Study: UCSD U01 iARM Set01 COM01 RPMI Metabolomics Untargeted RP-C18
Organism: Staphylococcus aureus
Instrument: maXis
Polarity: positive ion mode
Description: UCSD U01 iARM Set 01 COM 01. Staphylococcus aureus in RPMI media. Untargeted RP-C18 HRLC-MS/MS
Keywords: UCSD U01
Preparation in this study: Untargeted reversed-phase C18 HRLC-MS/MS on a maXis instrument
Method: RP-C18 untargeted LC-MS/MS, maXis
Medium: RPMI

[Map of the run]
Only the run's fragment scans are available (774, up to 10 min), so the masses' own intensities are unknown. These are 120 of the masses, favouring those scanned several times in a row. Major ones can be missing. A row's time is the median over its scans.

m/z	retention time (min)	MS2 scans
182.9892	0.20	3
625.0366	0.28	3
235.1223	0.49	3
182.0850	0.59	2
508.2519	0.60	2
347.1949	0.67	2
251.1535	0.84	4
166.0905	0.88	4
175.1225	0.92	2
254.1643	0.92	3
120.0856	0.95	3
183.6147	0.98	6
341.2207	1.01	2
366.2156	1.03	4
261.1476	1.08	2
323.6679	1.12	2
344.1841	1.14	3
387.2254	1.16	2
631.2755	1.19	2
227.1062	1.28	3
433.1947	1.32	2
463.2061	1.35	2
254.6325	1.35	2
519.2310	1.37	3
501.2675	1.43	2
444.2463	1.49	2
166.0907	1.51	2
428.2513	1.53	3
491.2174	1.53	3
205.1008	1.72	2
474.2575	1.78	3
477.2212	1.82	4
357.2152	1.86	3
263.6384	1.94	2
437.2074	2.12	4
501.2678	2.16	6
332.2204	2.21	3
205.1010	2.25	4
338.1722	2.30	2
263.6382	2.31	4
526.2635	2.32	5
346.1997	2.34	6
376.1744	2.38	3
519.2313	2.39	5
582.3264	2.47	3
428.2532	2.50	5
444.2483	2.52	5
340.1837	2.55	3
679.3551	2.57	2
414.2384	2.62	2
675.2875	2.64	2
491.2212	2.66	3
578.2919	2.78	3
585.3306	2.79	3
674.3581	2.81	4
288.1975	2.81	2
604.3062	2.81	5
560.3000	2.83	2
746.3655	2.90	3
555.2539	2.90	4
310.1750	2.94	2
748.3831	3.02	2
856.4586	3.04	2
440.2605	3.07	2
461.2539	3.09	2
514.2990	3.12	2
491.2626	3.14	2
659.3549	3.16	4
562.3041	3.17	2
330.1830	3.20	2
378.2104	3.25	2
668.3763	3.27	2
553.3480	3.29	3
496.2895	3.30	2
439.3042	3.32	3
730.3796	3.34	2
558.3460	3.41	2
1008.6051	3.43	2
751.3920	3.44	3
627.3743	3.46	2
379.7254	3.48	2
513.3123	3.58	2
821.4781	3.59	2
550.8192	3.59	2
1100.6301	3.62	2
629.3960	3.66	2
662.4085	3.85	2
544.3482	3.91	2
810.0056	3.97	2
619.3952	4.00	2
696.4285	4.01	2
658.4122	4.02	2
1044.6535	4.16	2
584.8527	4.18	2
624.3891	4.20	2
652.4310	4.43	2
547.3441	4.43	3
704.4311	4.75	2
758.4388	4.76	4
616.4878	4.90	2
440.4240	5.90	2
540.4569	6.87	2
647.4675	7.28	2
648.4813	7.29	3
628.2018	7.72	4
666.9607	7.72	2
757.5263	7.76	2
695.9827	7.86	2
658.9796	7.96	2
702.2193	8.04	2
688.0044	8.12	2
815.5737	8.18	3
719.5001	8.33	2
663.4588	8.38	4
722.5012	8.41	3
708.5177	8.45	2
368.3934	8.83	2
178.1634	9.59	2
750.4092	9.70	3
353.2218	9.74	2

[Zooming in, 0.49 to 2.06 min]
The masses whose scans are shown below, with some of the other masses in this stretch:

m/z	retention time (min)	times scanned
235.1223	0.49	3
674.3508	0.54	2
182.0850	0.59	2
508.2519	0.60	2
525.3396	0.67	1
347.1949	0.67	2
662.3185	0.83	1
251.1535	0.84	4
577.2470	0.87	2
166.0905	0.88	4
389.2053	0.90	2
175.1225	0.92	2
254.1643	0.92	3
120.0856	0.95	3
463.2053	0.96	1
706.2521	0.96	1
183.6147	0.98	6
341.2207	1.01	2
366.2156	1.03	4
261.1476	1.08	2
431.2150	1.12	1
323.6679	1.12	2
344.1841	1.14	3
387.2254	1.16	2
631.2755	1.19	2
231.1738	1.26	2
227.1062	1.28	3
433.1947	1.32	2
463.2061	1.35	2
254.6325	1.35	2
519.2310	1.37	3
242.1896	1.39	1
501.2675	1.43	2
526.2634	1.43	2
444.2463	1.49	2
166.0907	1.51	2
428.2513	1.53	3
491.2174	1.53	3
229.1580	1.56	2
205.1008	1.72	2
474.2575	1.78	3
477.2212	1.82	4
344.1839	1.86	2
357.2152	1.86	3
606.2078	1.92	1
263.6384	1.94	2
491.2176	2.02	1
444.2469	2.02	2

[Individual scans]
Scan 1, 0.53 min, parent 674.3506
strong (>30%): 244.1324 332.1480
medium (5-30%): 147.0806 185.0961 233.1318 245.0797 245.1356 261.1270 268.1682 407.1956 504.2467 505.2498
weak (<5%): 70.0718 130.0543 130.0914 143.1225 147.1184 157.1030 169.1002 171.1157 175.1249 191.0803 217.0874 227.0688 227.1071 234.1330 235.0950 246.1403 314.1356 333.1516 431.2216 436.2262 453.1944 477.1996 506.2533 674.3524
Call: C32H48N7O9+; most likely C32H47N7O9 as [M+H]+. No structure assigned.
Peak assignments: 147.0806: C10H11O+ | 147.1184: C11H15+ | 185.0961: C13H13O+ | 233.1318: C18H17+ | 261.1270: C19H17O+ | 674.3524: C32H48N7O9+ precursor

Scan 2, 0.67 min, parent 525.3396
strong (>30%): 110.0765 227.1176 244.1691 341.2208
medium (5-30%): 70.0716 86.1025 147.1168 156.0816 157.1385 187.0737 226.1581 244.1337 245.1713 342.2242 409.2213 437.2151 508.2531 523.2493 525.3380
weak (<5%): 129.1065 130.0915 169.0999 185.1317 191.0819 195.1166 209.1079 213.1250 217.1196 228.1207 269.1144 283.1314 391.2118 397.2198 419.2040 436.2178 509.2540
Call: Best ion formula, uncertain: C25H45N6O6+.
Peak assignments: 147.1168: C11H15+ | 156.0816: C11H10N+ | 185.1317: C14H17+ | 226.1581: C16H20N+ | 227.1176: C14H15N2O+ | 244.1337: C15H18NO2+ | 244.1691: C16H22NO+ | 341.2208: C16H29N4O4+ | 409.2213: C18H29N6O5+ | 525.3380: C25H45N6O6+ precursor

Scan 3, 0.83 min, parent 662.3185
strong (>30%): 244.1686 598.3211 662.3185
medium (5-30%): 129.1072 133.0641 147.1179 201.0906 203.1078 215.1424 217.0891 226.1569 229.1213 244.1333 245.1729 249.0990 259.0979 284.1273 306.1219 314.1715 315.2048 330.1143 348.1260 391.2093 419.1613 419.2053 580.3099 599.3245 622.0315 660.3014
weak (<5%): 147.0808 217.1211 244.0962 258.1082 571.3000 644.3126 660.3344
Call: C27H48N7O10S+; most likely C27H47N7O10S as [M+H]+. No structure assigned. This scan alone may not settle the call.
Peak assignments: 133.0641: C9H9O+ | 147.0808: C10H11O+ | 147.1179: C11H15+ | 215.1424: C15H19O+ | 244.1686: C16H22NO+ | 419.1613: C16H27N4O7S+ | 644.3126: C27H46N7O9S+ (loss of H2O) | 662.3185: C27H48N7O10S+ precursor
Candidates for C27H47N7O10S [M+H]+, with the chance of each: 13% CC(NC(=O)C(N)CCC(=O)O)C(=O)NC(CCS(C)=O)C(=O)NC(C)C(=O)N1CCCC1C(=O)NC(CCCCN)C(=O)O (in silico) | 87% none of these

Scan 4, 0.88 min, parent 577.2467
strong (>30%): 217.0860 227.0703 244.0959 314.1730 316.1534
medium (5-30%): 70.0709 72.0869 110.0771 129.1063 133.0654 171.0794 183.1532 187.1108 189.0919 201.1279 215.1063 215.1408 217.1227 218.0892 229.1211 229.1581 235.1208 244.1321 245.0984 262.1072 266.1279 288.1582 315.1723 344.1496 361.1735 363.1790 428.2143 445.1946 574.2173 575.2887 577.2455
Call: C22H37N6O12+; most likely C22H36N6O12 as [M+H]+. No structure assigned. This scan alone may not settle the call.
Peak assignments: 133.0654: C9H9O+ | 189.0919: C12H13O2+ | 201.1279: C14H17O+ | 215.1408: C10H19N2O3+ | 217.0860: C13H13O3+ | 217.1227: C14H17O2+ | 229.1581: C16H21O+ | 244.0959: C14H14NO3+ | 315.1723: C18H23N2O3+ | 344.1496: C19H22NO5+ | 445.1946: C18H29N4O9+ | 577.2455: C22H37N6O12+ precursor

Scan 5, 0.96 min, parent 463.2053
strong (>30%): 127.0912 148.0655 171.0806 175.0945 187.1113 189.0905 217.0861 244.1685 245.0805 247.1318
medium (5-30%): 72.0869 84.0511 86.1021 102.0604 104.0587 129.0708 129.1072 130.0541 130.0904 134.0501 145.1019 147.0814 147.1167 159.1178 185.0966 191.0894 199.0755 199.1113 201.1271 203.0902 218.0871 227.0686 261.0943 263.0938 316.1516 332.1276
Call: C18H31N4O10+; most likely C18H30N4O10 as [M+H]+. No structure assigned. Class: Polypeptides.
Peak assignments: 129.0708: C10H9+ | 145.1019: C11H13+ | 147.0814: C10H11O+ | 147.1167: C11H15+ | 159.1178: C12H15+ | 171.0806: C12H11O+ | 185.0966: C13H13O+ | 187.1113: C13H15O+ | 189.0905: C12H13O2+ | 199.0755: C13H11O2+ | 199.1113: C14H15O+ | 201.1271: C14H17O+ | 217.0861: C13H13O3+ | 261.0943: C6H17N2O9+ | 316.1516: C13H22N3O6+
Candidates for C18H30N4O10 [M+H]+, with the chance of each: 10% CC(C)C(NC(=O)C(CC(=O)O)NC(=O)C(N)C(C)O)C(=O)NC(CCC(=O)O)C(=O)O (in silico) | 90% none of these

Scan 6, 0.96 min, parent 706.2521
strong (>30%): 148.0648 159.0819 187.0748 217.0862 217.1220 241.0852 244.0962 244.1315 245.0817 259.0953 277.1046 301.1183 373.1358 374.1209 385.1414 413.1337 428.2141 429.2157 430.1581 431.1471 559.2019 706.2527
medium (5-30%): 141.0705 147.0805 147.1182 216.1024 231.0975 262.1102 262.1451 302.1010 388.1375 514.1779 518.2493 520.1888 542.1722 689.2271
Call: Neutral losses: NH3 to 689.2271. Tentative formulas, best first: C37H40NO13+, score 0.12.

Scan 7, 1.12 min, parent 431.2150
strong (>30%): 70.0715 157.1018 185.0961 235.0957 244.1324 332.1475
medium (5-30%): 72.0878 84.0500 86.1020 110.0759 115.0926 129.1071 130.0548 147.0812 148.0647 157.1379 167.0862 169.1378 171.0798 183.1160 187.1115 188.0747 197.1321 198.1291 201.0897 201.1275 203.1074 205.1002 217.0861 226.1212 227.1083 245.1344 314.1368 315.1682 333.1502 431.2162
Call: C18H31N4O8+; most likely C18H30N4O8 as [M+H]+. No structure assigned.
Peak assignments: 147.0812: C10H11O+ | 157.1018: C12H13+ | 167.0862: C13H11+ | 171.0798: C12H11O+ | 183.1160: C14H15+ | 185.0961: C13H13O+ | 187.1115: C13H15O+ | 197.1321: C15H17+ | 198.1291: C14H16N+ | 201.1275: C14H17O+ | 203.1074: C13H15O2+ | 205.1002: C16H13+ | 217.0861: C13H13O3+ | 227.1083: C15H15O2+ | 244.1324: C15H18NO2+ | 314.1368: C13H20N3O6+ | 315.1682: C13H23N4O5+ | 332.1475: C13H22N3O7+ (loss of C5H9NO) | 431.2162: C18H31N4O8+ precursor
Candidates for C18H30N4O8 [M+H]+, with the chance of each: 10% CC(C)C(N)C(=O)N1CCCC1C(=O)NC(CO)C(=O)NC(CCC(=O)O)C(=O)O (in silico) | 90% none of these

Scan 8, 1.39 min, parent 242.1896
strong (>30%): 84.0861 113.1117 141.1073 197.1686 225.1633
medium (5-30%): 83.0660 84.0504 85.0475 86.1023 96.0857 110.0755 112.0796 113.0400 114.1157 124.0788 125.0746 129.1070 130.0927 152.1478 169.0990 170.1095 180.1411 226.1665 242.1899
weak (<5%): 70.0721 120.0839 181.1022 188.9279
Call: Neutral losses: NH3 to 225.1633, CH3NO to 197.1686.

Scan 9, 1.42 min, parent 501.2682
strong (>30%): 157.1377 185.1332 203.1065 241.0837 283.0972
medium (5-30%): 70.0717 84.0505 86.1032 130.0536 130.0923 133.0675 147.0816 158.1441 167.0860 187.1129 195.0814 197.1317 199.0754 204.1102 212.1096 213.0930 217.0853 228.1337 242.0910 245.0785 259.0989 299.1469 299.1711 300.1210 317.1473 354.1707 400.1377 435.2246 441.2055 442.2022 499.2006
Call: C21H37N6O8+; most likely C21H36N6O8 as [M+H]+. No structure assigned. This scan alone may not settle the call.
Peak assignments: 147.0816: C10H11O+ | 167.0860: C13H11+ | 185.1332: C14H17+ | 187.1129: C13H15O+ | 195.0814: C14H11O+ | 197.1317: C15H17+ | 199.0754: C13H11O2+ | 203.1065: C13H15O2+ | 228.1337: C10H18N3O3+ | 283.0972: C6H15N6O7+ | 300.1210: C12H18N3O6+ | 317.1473: C12H21N4O6+ | 441.2055: C18H29N6O7+ (loss of C3H8O)
Candidates for C21H36N6O8 [M+H]+, with the chance of each: 6% CC(C)CC(NC(=O)C(C)N)C(=O)NC(CC(N)=O)C(=O)N1CCCC1C(=O)NC(CO)C(=O)O (in silico) | 4% CCC(C)C(NC(=O)C(C)N)C(=O)NC(CC(N)=O)C(=O)N1CCCC1C(=O)NC(CO)C(=O)O (in silico) | 90% none of these

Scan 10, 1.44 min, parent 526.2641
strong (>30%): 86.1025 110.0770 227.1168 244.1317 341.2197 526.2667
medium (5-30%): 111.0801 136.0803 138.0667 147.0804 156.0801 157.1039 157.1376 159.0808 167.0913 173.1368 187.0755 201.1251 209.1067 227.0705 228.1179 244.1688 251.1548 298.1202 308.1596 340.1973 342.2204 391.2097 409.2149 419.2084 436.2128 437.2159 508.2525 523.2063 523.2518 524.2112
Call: [M+H]+ of C22H35N7O8; a weak lead is CC(C)CC(NC(=O)CNC(=O)C(N)CCC(=O)O)C(=O)NC(Cc1cnc[nH]1)C(=O)NC(C)C(=O)O or something close to it. Class: Polypeptides. This scan alone may not settle the call.
Peak assignments: 138.0667: C6H8N3O+ | 147.0804: C10H11O+ | 156.0801: C11H10N+ | 159.0808: C11H11O+ | 187.0755: C12H11O2+ | 201.1251: C9H17N2O3+ | 209.1067: C14H13N2+ | 227.0705: C14H11O3+ | 244.1688: C16H22NO+ | 251.1548: C17H19N2+ | 419.2084: C19H27N6O5+ | 437.2159: C19H29N6O6+ (loss of C3H7NO2) | 508.2525: C22H34N7O7+ (loss of H2O) | 526.2667: C22H36N7O8+ precursor
Candidates for C22H35N7O8 [M+H]+, with the chance of each: 22% CC(C)CC(NC(=O)CNC(=O)C(N)CCC(=O)O)C(=O)NC(Cc1cnc[nH]1)C(=O)NC(C)C(=O)O | 3% CCC(C)C(NC(=O)CNC(=O)C(N)CCC(=O)O)C(=O)NC(Cc1cnc[nH]1)C(=O)NC(C)C(=O)O (in silico) | 75% none of these

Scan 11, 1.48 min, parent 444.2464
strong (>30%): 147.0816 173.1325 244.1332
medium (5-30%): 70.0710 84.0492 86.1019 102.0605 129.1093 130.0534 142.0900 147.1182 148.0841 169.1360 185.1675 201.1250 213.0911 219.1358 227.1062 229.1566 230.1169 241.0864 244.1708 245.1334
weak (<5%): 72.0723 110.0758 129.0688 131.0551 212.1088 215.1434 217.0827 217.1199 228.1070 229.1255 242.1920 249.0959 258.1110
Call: Best ion formula, uncertain: C19H34N5O7+. Another ion of the same compound would help confirm this.
Peak assignments: 129.0688: C10H9+ | 147.0816: C10H11O+ | 147.1182: C11H15+ | 173.1325: C13H17+ | 201.1250: C9H17N2O3+ | 213.0911: C14H13O2+ | 215.1434: C15H19O+ | 217.0827: C8H13N2O5+ | 219.1358: C9H19N2O4+ | 227.1062: C15H15O2+ | 230.1169: C14H16NO2+ | 241.0864: C15H13O3+ | 242.1920: C17H24N+ | 244.1332: C15H18NO2+ | 244.1708: C16H22NO+

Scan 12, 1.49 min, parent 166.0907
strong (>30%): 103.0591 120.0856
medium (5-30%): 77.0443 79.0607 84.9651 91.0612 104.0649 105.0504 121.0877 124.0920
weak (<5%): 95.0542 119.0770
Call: Neutral losses: CH2O2 to 120.0856. Tentative formulas, best first: C6H16NO2S+, score 0.45.

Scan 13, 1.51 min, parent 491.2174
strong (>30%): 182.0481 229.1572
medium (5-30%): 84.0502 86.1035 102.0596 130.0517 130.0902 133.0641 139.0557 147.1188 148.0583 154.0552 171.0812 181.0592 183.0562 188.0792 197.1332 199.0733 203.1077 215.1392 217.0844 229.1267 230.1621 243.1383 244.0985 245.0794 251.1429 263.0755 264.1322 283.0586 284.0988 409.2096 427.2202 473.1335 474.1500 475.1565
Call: C20H35N4O8S+; most likely C20H34N4O8S as [M+H]+. No structure assigned. This scan alone may not settle the call.
Peak assignments: 130.0517: C5H8NO3+ | 133.0641: C9H9O+ | 139.0557: C11H7+ | 147.1188: C8H19S+ | 154.0552: C4H12NO3S+ | 171.0812: C12H11O+ | 181.0592: C8H9N2O3+ | 182.0481: C5H12NO4S+ | 197.1332: C15H17+ | 203.1077: C13H15O2+ | 215.1392: C10H19N2O3+ | 229.1267: C12H21O2S+ | 243.1383: C16H19O2+

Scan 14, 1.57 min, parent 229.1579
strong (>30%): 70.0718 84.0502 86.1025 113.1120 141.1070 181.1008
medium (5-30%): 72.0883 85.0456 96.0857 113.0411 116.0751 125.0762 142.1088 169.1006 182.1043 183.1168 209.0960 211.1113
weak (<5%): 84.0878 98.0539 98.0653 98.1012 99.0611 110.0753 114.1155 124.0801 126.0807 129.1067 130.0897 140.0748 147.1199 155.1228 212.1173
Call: Best ion formula, uncertain: C11H21N2O3+. This spectrum alone may not be enough to confirm it. Much of the strong signal is not assigned to this ion.

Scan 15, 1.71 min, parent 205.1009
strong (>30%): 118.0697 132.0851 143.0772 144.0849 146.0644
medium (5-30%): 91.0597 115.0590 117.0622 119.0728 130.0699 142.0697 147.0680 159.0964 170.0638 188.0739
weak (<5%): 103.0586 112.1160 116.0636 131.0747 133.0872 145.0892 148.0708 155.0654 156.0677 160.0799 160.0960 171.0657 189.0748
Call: Neutral losses: NH3 to 188.0739, H2O + NH3 to 170.0638, CH2O2 to 159.0964, C2H5NO2 to 130.0699. Tentative formulas, best first: C8H17N2O2S+, score 0.89. Top candidate: [M+H]+ of C8H16N2O2S. Under C8H17N2O2S+: peaks explained: 188.0739 C8H14NO2S+, 170.0638 C8H12NOS+, 159.0964 C7H15N2S+, 155.0654 C7H11N2S+, 146.0644 C6H12NOS+, 144.0849 C7H14NS+, 142.0697 C7H12NS+, 132.0851 C6H14NS+, 130.0699 C6H12NS+, 118.0697 C5H12NS+, 115.0590 C6H11S+.

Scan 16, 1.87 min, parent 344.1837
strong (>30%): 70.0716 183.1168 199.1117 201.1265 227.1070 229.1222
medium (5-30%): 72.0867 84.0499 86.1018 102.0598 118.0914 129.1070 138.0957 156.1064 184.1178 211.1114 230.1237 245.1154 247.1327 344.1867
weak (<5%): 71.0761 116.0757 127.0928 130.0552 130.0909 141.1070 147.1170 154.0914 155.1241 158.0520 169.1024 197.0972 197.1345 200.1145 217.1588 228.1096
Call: Best ion formula, uncertain: C15H26N3O6+. This spectrum alone may not be enough to confirm it.
Peak assignments: 183.1168: C14H15+ | 199.1117: C14H15O+ | 201.1265: C14H17O+ | 245.1154: C10H17N2O5+ (loss of C5H9NO)
Candidates for C15H25N3O6 [M+H]+, with the chance of each: 34% Val-Glu-Pro, CC(C)C(N)C(=O)NC(CCC(=O)O)C(=O)N1CCCC1C(=O)O | 4% Glu-Val-Pro, CC(C)C(NC(=O)C(N)CCC(=O)O)C(=O)N1CCCC1C(=O)O | 62% none of these

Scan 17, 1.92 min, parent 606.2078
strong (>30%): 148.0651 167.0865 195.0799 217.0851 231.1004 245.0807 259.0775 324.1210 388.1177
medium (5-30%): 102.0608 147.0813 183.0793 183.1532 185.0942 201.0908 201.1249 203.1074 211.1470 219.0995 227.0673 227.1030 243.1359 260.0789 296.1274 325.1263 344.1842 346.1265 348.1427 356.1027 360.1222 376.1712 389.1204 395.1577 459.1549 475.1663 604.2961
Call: C23H36N5O12S+; most likely C23H35N5O12S as [M+H]+. No structure assigned. This scan alone may not settle the call.
Peak assignments: 147.0813: C10H11O+ | 201.0908: C13H13O2+ | 201.1249: C9H17N2O3+ | 203.1074: C13H15O2+ | 211.1470: C16H19+ | 217.0851: C13H13O3+ | 227.0673: C9H11N2O5+ | 227.1030: C10H15N2O4+
Candidates for C23H35N5O12S [M+H]+, with the chance of each: 15% CC(NC(=O)C(CCC(=O)O)NC(=O)C(CCS(C)=O)NC(=O)C1CCC(=O)N1)C(=O)NC(CCC(=O)O)C(=O)O (in silico) | 85% none of these

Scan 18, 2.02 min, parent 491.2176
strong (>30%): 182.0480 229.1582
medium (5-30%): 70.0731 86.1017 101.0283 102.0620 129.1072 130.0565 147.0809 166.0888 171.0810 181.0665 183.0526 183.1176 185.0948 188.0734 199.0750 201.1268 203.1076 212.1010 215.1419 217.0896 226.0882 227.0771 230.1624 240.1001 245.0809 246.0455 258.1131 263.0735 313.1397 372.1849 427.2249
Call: C20H35N4O8S+; most likely C20H34N4O8S as [M+H]+. No structure assigned. This scan alone may not settle the call.
Peak assignments: 147.0809: C10H11O+ | 166.0888: C6H16NO2S+ | 171.0810: C12H11O+ | 182.0480: C5H12NO4S+ | 183.1176: C14H15+ | 188.0734: C8H14NO2S+ | 201.1268: C14H17O+ | 203.1076: C13H15O2+ | 217.0896: C10H17O3S+ | 229.1582: C16H21O+ | 372.1849: C18H30NO5S+

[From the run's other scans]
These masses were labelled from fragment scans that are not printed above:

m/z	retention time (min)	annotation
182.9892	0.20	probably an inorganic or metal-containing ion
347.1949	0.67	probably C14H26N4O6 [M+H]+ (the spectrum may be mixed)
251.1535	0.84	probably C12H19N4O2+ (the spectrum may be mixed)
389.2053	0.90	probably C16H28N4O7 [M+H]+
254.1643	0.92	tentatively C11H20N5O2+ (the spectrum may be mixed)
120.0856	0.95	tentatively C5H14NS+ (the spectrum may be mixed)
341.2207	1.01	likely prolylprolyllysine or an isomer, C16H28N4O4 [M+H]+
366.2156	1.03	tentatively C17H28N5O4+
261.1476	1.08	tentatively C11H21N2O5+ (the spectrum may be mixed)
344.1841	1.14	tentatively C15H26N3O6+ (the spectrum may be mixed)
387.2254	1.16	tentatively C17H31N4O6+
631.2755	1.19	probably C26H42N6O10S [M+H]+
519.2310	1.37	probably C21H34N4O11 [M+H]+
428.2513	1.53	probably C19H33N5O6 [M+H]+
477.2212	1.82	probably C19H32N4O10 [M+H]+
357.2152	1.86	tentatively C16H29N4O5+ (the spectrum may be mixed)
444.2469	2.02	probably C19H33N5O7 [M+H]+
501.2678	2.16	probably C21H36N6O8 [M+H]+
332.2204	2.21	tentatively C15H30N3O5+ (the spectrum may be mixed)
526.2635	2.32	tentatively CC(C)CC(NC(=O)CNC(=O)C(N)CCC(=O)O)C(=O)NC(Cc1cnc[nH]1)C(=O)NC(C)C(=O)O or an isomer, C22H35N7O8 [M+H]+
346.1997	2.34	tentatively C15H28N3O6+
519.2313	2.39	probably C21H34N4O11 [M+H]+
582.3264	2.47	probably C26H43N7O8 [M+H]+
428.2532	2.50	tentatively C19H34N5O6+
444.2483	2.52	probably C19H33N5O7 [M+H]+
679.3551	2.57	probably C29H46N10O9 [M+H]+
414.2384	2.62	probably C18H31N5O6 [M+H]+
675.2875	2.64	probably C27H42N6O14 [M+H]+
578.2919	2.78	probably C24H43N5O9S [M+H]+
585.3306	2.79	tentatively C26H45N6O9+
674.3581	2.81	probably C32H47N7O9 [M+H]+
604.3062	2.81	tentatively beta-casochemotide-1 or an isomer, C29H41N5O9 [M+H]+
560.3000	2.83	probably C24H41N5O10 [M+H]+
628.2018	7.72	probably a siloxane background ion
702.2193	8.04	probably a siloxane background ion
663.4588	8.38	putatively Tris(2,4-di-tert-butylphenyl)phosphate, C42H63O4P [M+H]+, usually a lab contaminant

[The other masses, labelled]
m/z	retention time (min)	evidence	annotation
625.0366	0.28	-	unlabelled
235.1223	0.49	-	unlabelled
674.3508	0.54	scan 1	probably C32H47N7O9 [M+H]+
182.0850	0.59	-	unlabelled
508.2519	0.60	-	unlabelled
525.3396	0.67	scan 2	tentatively C25H45N6O6+
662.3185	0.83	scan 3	probably C27H47N7O10S [M+H]+
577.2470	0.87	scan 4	probably C22H36N6O12 [M+H]+
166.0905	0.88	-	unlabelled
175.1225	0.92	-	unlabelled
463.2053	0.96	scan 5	probably C18H30N4O10 [M+H]+
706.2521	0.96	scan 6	unlabelled
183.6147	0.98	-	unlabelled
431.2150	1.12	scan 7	probably C18H30N4O8 [M+H]+
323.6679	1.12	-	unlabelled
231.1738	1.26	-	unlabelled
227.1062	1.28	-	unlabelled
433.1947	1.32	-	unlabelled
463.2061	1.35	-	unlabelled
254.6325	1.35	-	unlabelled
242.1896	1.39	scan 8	unlabelled
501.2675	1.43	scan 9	probably C21H36N6O8 [M+H]+
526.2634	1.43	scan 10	tentatively CC(C)CC(NC(=O)CNC(=O)C(N)CCC(=O)O)C(=O)NC(Cc1cnc[nH]1)C(=O)NC(C)C(=O)O or an isomer, C22H35N7O8 [M+H]+
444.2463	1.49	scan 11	tentatively C19H34N5O7+
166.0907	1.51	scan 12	unlabelled
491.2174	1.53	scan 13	probably C20H34N4O8S [M+H]+
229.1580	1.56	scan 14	tentatively C11H21N2O3+ (the spectrum may be mixed)
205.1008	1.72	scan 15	unlabelled
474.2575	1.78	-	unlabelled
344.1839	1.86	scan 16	tentatively C15H26N3O6+
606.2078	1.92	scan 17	probably C23H35N5O12S [M+H]+
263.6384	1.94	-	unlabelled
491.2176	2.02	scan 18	probably C20H34N4O8S [M+H]+
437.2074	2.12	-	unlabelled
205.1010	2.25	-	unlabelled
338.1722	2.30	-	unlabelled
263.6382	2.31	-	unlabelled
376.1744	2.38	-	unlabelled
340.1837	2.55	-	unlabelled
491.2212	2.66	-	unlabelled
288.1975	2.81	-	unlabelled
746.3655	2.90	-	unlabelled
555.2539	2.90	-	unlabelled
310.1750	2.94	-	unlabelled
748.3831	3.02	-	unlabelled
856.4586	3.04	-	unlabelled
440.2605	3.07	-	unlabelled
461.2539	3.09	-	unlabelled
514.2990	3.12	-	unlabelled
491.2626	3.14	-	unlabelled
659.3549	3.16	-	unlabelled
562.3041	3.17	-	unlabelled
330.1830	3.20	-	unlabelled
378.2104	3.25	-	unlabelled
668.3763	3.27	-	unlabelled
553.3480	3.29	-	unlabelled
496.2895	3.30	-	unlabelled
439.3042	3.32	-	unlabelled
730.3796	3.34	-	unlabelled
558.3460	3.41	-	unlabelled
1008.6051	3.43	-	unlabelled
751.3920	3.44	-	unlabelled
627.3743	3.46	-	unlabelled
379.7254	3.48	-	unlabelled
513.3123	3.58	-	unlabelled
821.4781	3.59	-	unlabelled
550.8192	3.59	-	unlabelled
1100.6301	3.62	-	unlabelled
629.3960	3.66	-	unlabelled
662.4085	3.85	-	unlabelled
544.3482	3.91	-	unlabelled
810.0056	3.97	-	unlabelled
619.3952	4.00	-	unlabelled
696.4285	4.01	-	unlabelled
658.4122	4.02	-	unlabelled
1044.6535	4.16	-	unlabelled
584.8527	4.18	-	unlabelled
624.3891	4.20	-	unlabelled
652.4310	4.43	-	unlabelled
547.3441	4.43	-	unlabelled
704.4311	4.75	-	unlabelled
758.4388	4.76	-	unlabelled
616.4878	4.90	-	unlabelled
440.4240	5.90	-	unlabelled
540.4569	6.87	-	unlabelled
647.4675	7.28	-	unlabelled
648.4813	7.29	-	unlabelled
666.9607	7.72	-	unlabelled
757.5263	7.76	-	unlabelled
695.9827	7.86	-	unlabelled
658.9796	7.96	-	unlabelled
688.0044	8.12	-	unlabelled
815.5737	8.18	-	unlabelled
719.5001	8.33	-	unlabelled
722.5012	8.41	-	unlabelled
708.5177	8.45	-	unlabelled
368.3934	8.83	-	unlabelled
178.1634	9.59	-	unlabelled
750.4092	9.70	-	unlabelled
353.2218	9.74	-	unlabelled